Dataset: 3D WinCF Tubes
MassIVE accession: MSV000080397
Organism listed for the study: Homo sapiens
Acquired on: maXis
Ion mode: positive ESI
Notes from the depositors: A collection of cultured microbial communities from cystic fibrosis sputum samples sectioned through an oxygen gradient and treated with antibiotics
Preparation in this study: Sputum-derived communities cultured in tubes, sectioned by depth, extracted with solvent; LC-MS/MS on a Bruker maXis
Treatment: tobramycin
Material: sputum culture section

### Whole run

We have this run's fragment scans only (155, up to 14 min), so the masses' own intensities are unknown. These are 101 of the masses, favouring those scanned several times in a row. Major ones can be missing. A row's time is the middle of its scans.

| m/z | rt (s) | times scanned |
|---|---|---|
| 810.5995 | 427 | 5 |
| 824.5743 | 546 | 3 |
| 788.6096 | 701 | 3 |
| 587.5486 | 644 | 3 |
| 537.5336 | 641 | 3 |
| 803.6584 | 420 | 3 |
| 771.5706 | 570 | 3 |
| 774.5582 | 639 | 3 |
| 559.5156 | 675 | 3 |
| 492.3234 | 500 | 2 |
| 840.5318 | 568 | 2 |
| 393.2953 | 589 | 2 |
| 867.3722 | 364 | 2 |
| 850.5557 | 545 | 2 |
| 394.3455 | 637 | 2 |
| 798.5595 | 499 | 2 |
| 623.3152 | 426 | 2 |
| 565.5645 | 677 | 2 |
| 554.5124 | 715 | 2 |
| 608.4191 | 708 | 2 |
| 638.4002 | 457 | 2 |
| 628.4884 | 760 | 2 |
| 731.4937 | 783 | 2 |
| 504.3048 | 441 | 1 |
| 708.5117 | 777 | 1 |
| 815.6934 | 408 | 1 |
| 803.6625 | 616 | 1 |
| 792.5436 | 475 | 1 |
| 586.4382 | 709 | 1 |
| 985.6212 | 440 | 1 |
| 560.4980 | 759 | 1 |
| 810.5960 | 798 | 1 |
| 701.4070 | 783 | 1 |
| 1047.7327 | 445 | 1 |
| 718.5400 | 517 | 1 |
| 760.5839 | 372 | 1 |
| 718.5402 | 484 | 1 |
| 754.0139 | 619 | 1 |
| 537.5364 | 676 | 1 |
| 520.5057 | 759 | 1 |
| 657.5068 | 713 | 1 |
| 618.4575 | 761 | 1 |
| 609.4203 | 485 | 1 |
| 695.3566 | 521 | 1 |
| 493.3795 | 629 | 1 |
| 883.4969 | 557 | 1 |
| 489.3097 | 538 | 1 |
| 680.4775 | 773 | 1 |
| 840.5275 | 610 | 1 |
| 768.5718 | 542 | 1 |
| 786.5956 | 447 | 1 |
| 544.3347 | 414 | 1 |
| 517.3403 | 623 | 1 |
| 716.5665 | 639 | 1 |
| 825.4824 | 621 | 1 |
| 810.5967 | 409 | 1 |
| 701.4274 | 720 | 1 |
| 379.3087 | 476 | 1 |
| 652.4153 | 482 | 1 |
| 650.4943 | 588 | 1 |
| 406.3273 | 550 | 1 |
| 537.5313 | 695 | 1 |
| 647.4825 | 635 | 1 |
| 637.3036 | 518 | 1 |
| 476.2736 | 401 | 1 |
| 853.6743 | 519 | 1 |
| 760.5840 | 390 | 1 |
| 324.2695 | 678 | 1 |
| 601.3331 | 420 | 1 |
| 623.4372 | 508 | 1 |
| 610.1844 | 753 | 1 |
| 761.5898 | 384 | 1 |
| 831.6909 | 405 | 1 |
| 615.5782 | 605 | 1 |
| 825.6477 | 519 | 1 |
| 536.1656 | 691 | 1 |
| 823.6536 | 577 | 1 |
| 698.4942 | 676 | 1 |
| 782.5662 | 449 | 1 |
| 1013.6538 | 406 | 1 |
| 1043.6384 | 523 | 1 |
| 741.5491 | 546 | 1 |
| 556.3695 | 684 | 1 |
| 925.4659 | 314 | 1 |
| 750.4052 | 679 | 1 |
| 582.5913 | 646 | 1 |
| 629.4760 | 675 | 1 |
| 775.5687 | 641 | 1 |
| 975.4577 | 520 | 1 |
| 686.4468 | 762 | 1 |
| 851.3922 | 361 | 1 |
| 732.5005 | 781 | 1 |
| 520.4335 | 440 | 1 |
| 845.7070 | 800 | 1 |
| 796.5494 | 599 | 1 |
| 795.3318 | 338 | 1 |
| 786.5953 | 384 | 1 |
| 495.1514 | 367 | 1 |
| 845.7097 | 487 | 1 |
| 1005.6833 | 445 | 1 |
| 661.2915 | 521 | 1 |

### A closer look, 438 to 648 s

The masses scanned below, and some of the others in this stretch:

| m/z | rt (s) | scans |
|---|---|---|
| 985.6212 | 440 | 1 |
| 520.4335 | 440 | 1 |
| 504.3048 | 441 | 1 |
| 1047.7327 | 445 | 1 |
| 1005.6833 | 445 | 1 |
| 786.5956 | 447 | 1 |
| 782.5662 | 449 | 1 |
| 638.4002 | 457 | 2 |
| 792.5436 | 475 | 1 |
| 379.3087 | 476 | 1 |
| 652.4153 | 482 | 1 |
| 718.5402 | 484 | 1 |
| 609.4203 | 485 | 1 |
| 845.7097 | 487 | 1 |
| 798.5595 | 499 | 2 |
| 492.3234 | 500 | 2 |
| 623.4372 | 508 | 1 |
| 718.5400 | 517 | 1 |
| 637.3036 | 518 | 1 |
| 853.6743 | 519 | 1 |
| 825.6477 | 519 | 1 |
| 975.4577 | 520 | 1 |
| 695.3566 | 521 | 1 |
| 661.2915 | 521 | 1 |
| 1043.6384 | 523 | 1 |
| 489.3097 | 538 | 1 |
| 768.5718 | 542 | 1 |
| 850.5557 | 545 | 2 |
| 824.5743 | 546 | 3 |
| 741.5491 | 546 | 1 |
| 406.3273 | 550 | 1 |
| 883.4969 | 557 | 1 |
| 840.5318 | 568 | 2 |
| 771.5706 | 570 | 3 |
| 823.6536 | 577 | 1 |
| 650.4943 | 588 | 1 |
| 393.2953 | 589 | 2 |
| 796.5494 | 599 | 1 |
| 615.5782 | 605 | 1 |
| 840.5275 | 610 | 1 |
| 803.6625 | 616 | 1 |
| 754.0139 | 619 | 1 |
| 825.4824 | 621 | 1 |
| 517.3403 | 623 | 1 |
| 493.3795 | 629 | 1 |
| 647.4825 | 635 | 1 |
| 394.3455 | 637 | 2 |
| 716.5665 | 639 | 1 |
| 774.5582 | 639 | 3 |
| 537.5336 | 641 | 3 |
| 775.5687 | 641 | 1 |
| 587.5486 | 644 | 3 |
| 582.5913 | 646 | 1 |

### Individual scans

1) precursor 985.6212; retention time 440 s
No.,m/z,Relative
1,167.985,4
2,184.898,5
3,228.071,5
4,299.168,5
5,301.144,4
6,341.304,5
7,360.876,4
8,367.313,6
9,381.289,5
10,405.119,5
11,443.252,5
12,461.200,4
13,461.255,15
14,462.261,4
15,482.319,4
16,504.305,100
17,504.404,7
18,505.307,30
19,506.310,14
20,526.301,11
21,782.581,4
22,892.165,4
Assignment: A weak lead: LPE 18:0, C23H48NO7P, [2M+Na]+. This ion alone may not settle the call. Confidence 0.66.

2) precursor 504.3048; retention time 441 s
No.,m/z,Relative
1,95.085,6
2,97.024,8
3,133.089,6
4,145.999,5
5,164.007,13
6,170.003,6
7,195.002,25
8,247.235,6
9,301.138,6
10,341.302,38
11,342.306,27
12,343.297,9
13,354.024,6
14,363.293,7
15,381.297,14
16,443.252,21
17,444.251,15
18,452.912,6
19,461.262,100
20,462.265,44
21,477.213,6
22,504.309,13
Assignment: Elutes with scan 1, and the two masses fit one molecule, C23H48NO7P, as [2M+Na]+ there and [M+Na]+ here. A weak lead: LPE 18:0, C23H48NO7P, [M+Na]+. Confidence 0.60.
Peaks:
- m/z 504.309 precursor
- m/z 461.262 C21H43NaO7P+ (loss of C2H5N)
- m/z 443.252 C21H41NaO6P+ (loss of C2H7NO)
- m/z 381.297 C21H42NaO4+
- m/z 341.302 C21H41O3+
- m/z 301.138 C11H26O7P+
- m/z 195.002 C3H9NaO6P+
- m/z 164.007 C2H8NNaO4P+
- m/z 145.999 C4H5NO3P+
- m/z 95.085 C7H11+

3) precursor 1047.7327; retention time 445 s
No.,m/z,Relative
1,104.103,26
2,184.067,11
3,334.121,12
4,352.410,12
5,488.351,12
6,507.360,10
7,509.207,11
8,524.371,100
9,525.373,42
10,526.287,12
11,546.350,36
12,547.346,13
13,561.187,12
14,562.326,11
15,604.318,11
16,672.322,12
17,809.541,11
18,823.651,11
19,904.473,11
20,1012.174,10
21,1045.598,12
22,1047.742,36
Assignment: Composition C52H109N2O14P2+; not identified further. A better scan would help confirm this. Some main peaks are unassigned, so the spectrum may be mixed.

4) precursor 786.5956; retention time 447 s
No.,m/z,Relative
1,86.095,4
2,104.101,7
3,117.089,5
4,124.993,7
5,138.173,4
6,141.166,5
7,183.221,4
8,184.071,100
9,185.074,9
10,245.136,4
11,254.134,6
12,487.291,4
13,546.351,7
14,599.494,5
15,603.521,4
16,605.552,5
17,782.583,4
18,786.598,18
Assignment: Best ion formula, uncertain: C44H85NO8P+. Confidence 0.90. Likely class: Glycerophospholipids.
Peaks:
- m/z 786.598 precursor
- m/z 605.552 C39H73O4+
- m/z 546.351 C28H53NO7P+
- m/z 245.136 C12H21O5+
- m/z 117.089 C6H13O2+
- m/z 86.095 C5H12N+

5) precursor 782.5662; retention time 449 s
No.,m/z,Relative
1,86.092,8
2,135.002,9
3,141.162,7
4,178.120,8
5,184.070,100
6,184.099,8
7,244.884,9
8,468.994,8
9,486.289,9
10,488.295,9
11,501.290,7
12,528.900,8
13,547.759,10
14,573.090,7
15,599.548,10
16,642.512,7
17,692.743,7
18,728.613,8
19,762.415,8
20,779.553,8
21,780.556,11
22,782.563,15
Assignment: Best ion formula, uncertain: C44H81NO8P+.

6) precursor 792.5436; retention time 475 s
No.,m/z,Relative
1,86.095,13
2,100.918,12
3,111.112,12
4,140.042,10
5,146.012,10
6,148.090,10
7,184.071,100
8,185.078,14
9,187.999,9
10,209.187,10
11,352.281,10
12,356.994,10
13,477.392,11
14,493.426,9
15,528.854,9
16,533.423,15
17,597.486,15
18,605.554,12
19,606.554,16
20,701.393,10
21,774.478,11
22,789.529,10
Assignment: Fragments with one fitting formula: 86.095 C5H12N+.

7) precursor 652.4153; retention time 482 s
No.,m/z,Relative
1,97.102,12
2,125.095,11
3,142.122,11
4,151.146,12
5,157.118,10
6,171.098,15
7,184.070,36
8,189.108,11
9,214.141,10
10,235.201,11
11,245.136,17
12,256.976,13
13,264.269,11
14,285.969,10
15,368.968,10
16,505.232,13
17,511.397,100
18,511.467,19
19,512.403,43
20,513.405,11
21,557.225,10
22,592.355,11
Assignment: Losses from the precursor: C2H8NO4P to 511.397. Fragments with one fitting formula: 97.102 C7H13+.

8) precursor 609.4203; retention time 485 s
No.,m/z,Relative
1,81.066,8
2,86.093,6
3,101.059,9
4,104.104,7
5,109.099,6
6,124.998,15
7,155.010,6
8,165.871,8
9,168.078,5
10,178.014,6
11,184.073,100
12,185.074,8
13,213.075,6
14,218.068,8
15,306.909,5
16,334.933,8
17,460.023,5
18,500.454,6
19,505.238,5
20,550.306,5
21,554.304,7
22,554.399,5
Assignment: A weak lead: PC 22:1, C30H58NO8P, [M+NH4]+. A better scan would help confirm this. Confidence 0.69.
Peaks:
- m/z 213.075 C10H13O5+
- m/z 168.078 C5H15NO3P+
- m/z 155.010 C3H8O5P+
- m/z 101.059 C5H9O2+

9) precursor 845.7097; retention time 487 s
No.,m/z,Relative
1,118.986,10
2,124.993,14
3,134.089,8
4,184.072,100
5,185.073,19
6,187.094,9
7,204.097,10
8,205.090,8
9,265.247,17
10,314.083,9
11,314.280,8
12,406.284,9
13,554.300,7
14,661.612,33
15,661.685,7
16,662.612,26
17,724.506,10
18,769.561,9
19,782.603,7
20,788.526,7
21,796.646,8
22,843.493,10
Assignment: A weak lead: PC O-40:2, C48H94NO7P, [M+NH4]+. Confidence 0.64.
Peaks:
- m/z 661.685 C45H89O2+
- m/z 187.094 C9H15O4+

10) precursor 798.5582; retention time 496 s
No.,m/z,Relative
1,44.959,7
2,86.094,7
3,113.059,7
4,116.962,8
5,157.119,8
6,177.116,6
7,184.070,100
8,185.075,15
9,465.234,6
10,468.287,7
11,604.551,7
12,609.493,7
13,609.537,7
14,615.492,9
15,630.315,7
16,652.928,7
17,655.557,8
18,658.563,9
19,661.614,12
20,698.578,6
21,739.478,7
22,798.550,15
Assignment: Best ion formula, uncertain: C44H81NO9P+. A better scan would help confirm this.

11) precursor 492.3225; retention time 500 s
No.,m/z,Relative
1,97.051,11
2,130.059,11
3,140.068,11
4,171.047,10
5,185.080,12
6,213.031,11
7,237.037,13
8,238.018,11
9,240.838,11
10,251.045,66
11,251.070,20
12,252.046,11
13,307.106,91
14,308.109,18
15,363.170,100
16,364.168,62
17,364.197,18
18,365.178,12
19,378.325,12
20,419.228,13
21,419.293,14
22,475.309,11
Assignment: Best ion formula, uncertain: C28H47NO4P+. This ion alone may not settle the call. Confidence 0.61.
Peaks:
- m/z 364.168 C19H27NO4P+
- m/z 363.170 C20H28O4P+
- m/z 307.106 C16H20O4P+
- m/z 251.045 C12H12O4P+
- m/z 213.031 C9H10O4P+

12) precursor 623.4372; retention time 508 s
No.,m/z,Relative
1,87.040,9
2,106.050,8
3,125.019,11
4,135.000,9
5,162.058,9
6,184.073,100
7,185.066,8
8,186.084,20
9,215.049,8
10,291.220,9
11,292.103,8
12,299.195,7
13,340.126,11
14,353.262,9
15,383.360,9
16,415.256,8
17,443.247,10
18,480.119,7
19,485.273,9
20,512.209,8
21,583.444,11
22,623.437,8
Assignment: A weak lead: PC 23:1, C31H60NO8P, [M+NH4]+. A better scan would help confirm this. Confidence 0.68.
Peaks:
- m/z 623.437 precursor
- m/z 443.247 C18H40N2O8P+
- m/z 415.256 C17H40N2O7P+
- m/z 383.360 C23H47N2O2+
- m/z 106.050 C3H8NO3+

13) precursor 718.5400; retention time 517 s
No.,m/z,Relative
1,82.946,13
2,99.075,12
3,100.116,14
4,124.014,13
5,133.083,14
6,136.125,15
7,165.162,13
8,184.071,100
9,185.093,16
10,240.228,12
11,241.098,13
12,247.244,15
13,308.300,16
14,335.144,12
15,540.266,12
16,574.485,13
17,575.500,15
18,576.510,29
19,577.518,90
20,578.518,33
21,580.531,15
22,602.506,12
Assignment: Composition C39H77NO8P+; not identified further.

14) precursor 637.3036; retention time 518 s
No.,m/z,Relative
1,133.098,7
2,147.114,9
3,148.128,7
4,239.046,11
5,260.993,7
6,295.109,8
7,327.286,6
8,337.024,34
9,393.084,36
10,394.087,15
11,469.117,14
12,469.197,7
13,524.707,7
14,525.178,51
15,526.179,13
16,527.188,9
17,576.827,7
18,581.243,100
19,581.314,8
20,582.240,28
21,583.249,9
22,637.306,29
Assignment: Best ion formula, uncertain: C33H51O8P2+. Confidence 0.58.
Possible structures for C33H50O8P2 [M+H]+ (probability):
- CC(C)(C)c1ccc(OP2(=O)OCC3(CO2)COP(=O)(Oc2ccc(C(C)(C)C)cc2C(C)(C)C)OC3)c(C(C)(C)C)c1 47%
- none of these 53%
Peaks:
- m/z 637.306 precursor
- m/z 581.314 C31H51O6P2+ (loss of C2O2)
- m/z 581.243 C29H43O8P2+ (loss of C4H8)
- m/z 525.178 C25H35O8P2+
- m/z 469.117 C21H27O8P2+
- m/z 393.084 C15H23O8P2+
- m/z 327.286 C20H39O3+
- m/z 239.046 C11H12O4P+

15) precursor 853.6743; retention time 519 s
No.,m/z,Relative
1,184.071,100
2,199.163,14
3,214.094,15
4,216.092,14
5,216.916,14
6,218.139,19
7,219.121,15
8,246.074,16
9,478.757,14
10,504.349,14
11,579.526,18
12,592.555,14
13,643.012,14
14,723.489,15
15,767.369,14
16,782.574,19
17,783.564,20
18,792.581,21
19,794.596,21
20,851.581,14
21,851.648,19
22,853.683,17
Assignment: Best ion formula, uncertain: C47H95N2NaO7P+. A better scan would help confirm this.

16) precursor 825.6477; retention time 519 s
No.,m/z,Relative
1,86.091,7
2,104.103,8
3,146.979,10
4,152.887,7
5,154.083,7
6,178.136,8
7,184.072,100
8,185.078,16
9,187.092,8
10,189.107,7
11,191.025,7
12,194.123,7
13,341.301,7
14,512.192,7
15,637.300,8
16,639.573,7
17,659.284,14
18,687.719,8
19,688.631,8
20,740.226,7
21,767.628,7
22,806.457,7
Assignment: Best ion formula, uncertain: C47H90N2O7P+.
Peaks:
- m/z 767.628 C46H88O6P+ (loss of CH2N2O)
- m/z 688.631 C41H87NO4P+
- m/z 639.573 C43H75O3+

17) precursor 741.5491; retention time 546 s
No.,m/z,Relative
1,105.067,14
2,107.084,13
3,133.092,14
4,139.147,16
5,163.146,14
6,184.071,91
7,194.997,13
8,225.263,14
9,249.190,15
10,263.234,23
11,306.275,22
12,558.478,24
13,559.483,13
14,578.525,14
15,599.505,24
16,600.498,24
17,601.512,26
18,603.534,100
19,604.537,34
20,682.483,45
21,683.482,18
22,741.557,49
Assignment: Best ion formula, uncertain: C39H79N2NaO7P+. A better scan would help confirm this. Confidence 0.62.
Peaks:
- m/z 741.557 precursor
- m/z 306.275 C18H37NNaO+
- m/z 139.147 C10H19+
- m/z 107.084 C8H11+

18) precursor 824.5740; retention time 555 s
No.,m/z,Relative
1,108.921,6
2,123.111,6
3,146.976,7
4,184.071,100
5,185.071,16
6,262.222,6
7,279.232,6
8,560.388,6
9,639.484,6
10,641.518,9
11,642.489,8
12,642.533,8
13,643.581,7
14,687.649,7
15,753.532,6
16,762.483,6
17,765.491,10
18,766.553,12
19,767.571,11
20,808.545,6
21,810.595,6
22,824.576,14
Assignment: Best ion formula, uncertain: C46H83NO9P+. Confidence 0.57.
Peaks:
- m/z 824.576 precursor
- m/z 808.545 C45H79NO9P+ (loss of CH4)
- m/z 279.232 C18H31O2+

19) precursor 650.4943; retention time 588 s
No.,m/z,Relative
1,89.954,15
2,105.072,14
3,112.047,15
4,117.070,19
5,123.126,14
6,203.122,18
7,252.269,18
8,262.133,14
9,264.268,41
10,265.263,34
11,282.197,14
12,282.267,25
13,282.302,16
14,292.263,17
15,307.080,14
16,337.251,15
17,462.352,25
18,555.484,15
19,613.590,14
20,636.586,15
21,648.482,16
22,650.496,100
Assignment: Best ion formula, uncertain: C36H69NNaO7+. This ion alone may not settle the call.

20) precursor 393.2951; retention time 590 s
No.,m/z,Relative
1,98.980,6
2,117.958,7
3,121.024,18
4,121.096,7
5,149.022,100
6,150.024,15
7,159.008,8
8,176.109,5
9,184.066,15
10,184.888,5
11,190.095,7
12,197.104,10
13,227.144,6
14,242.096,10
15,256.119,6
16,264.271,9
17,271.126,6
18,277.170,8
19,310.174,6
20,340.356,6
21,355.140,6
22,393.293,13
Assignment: Best ion formula, uncertain: C22H42NaO4+. A better scan would help confirm this.

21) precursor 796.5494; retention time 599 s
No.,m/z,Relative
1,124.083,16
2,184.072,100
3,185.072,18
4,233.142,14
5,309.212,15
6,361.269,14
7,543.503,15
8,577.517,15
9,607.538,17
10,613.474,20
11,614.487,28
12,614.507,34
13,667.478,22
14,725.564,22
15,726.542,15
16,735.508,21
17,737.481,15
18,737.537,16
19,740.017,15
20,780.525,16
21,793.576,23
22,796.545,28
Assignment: A weak lead: PC 36:5;O, C44H78NO9P, [M+H]+. Confidence 0.57.
Peaks:
- m/z 796.545 precursor
- m/z 726.542 C41H77NO7P+ (loss of C3H2O2)
- m/z 577.517 C37H69O4+

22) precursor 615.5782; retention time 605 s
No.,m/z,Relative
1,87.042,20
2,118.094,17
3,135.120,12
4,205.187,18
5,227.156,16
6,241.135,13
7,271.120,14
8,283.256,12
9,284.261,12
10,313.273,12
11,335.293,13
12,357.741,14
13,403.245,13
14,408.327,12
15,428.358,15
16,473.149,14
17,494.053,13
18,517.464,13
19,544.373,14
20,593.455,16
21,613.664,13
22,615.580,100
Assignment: Best ion formula, uncertain: C38H76N2NaO2+. This ion alone may not settle the call.

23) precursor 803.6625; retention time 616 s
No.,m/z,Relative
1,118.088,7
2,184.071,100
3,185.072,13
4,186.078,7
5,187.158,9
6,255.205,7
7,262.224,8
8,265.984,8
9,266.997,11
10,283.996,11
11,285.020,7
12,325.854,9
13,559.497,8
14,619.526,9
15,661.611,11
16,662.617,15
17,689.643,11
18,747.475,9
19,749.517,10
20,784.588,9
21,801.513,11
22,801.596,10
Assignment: Likely the lipid SM 40:1;O3 (C45H91N2O7P, [M+H]+). Confidence 0.73.
Peaks:
- m/z 662.617 C39H85NO4P+
- m/z 559.497 C32H68N2O3P+
- m/z 255.205 C14H27N2O2+

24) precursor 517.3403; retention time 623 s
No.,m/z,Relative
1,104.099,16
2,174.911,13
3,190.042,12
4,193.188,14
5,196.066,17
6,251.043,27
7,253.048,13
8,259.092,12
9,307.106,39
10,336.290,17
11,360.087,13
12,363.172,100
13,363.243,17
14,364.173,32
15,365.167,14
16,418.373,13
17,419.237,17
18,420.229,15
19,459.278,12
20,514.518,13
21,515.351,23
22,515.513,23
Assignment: Composition C31H50O4P+; not identified further. A better scan would help confirm this. Some main peaks are unassigned, so the spectrum may be mixed.

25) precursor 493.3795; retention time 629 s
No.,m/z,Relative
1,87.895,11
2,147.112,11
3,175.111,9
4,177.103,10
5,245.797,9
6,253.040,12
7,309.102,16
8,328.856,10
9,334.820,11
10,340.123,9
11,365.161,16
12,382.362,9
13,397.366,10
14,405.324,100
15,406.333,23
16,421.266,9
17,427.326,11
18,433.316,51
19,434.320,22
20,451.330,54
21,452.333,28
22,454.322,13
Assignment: Losses from the precursor: C3H6 to 451.330. Fragments with one fitting formula: 147.112 C6H15N2O2+. Tentative formulas, best first: C32H49N2O2+ 0.12.

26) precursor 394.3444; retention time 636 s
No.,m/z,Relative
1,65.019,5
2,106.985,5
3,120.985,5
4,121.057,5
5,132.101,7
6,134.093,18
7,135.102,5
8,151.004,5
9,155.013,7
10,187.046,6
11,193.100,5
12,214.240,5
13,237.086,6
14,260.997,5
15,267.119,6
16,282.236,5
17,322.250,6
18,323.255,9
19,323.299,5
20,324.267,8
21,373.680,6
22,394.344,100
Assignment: Best ion formula, uncertain: C28H44N+. A better scan would help confirm this.

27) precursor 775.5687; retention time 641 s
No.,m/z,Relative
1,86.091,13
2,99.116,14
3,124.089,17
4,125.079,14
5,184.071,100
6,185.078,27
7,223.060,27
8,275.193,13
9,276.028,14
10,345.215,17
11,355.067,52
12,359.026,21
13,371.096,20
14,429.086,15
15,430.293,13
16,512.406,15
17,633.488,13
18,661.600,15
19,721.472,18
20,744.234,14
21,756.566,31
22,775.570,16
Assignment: Best ion formula, uncertain: C42H81NO9P+. The selected precursor is its M+1 isotope peak.

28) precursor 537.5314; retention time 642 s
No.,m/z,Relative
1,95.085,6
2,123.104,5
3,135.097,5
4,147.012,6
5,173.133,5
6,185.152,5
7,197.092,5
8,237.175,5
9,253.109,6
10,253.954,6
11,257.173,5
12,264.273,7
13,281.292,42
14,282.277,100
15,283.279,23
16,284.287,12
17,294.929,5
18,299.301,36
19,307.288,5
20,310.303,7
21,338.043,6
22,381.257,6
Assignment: Best ion formula, uncertain: C34H69N2O2+. A better scan would help confirm this. Some main peaks are unassigned, so the spectrum may be mixed.

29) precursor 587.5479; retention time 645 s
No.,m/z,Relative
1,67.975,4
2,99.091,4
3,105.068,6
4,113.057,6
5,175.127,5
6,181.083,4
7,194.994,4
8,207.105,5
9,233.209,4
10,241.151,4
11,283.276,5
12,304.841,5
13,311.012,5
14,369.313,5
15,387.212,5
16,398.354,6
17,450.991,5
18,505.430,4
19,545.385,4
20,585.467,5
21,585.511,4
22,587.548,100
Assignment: Composition C36H72N2NaO2+; not identified further. This ion alone may not settle the call.

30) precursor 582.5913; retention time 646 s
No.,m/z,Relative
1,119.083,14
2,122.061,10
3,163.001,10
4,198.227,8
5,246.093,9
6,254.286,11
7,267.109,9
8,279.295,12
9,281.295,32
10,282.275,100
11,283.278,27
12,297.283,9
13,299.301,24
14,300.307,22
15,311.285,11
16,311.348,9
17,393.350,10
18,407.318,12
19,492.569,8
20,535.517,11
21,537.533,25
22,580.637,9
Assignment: Composition C36H76N3O2+; not identified further. This ion alone may not settle the call. Some main peaks are unassigned, so the spectrum may be mixed.

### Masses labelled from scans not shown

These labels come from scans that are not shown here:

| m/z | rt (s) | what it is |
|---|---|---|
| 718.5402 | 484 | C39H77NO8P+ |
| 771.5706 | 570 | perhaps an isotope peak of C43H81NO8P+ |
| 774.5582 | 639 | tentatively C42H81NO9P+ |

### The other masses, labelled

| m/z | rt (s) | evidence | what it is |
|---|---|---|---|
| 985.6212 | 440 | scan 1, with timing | probably [2M+Na]+ of the molecule that gives 504.3048 (tentatively LPE 18:0) |
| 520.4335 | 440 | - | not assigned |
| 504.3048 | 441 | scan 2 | tentatively LPE 18:0, C23H48NO7P [M+Na]+ |
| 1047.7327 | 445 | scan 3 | probably C52H109N2O14P2+ (the spectrum may be mixed) |
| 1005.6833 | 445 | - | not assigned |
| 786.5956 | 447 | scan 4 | tentatively C44H85NO8P+ |
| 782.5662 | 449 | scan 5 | tentatively C44H81NO8P+ |
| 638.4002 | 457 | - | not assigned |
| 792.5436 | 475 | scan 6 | not assigned |
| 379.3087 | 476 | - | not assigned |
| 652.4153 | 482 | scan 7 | not assigned |
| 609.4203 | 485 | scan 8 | tentatively PC 22:1, C30H58NO8P [M+NH4]+ |
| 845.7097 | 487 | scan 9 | tentatively PC O-40:2, C48H94NO7P [M+NH4]+ |
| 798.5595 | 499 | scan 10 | tentatively C44H81NO9P+ |
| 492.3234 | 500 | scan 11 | tentatively C28H47NO4P+ |
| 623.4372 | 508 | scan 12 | tentatively PC 23:1, C31H60NO8P [M+NH4]+ |
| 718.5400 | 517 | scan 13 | probably C39H77NO8P+ |
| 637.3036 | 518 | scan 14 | tentatively C33H51O8P2+ |
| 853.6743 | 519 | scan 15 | tentatively C47H95N2NaO7P+ |
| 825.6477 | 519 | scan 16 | tentatively C47H90N2O7P+ |
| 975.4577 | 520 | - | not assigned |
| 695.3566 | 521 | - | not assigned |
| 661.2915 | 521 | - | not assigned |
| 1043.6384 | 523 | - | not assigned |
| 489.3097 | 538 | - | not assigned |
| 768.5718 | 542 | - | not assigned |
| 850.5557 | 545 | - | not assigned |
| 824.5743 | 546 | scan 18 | tentatively C46H83NO9P+ |
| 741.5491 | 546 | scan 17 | tentatively C39H79N2NaO7P+ |
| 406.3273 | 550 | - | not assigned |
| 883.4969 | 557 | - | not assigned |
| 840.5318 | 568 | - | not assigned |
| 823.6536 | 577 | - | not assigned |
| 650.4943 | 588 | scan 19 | tentatively C36H69NNaO7+ |
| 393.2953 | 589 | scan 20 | tentatively C22H42NaO4+ |
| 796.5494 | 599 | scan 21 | tentatively PC 36:5;O, C44H78NO9P [M+H]+ |
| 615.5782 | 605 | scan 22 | tentatively C38H76N2NaO2+ |
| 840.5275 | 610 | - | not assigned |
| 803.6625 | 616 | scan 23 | likely SM 40:1;O3, C45H91N2O7P [M+H]+ |
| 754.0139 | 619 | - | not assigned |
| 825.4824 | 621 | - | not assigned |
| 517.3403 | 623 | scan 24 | probably C31H50O4P+ (the spectrum may be mixed) |
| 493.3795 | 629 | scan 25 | not assigned |
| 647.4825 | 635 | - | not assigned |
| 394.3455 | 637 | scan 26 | tentatively C28H44N+ |
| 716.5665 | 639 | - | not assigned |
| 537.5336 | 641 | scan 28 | tentatively C34H69N2O2+ (the spectrum may be mixed) |
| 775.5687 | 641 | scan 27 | perhaps an isotope peak of C42H81NO9P+ |
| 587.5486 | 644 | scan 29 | probably C36H72N2NaO2+ |
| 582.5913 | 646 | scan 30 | probably C36H76N3O2+ (the spectrum may be mixed) |

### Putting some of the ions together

- At 441 s, 2 masses probably come from one molecule, tentatively LPE 18:0 (C23H48NO7P): 504.3048 [M+Na]+ and 985.6212 [2M+Na]+.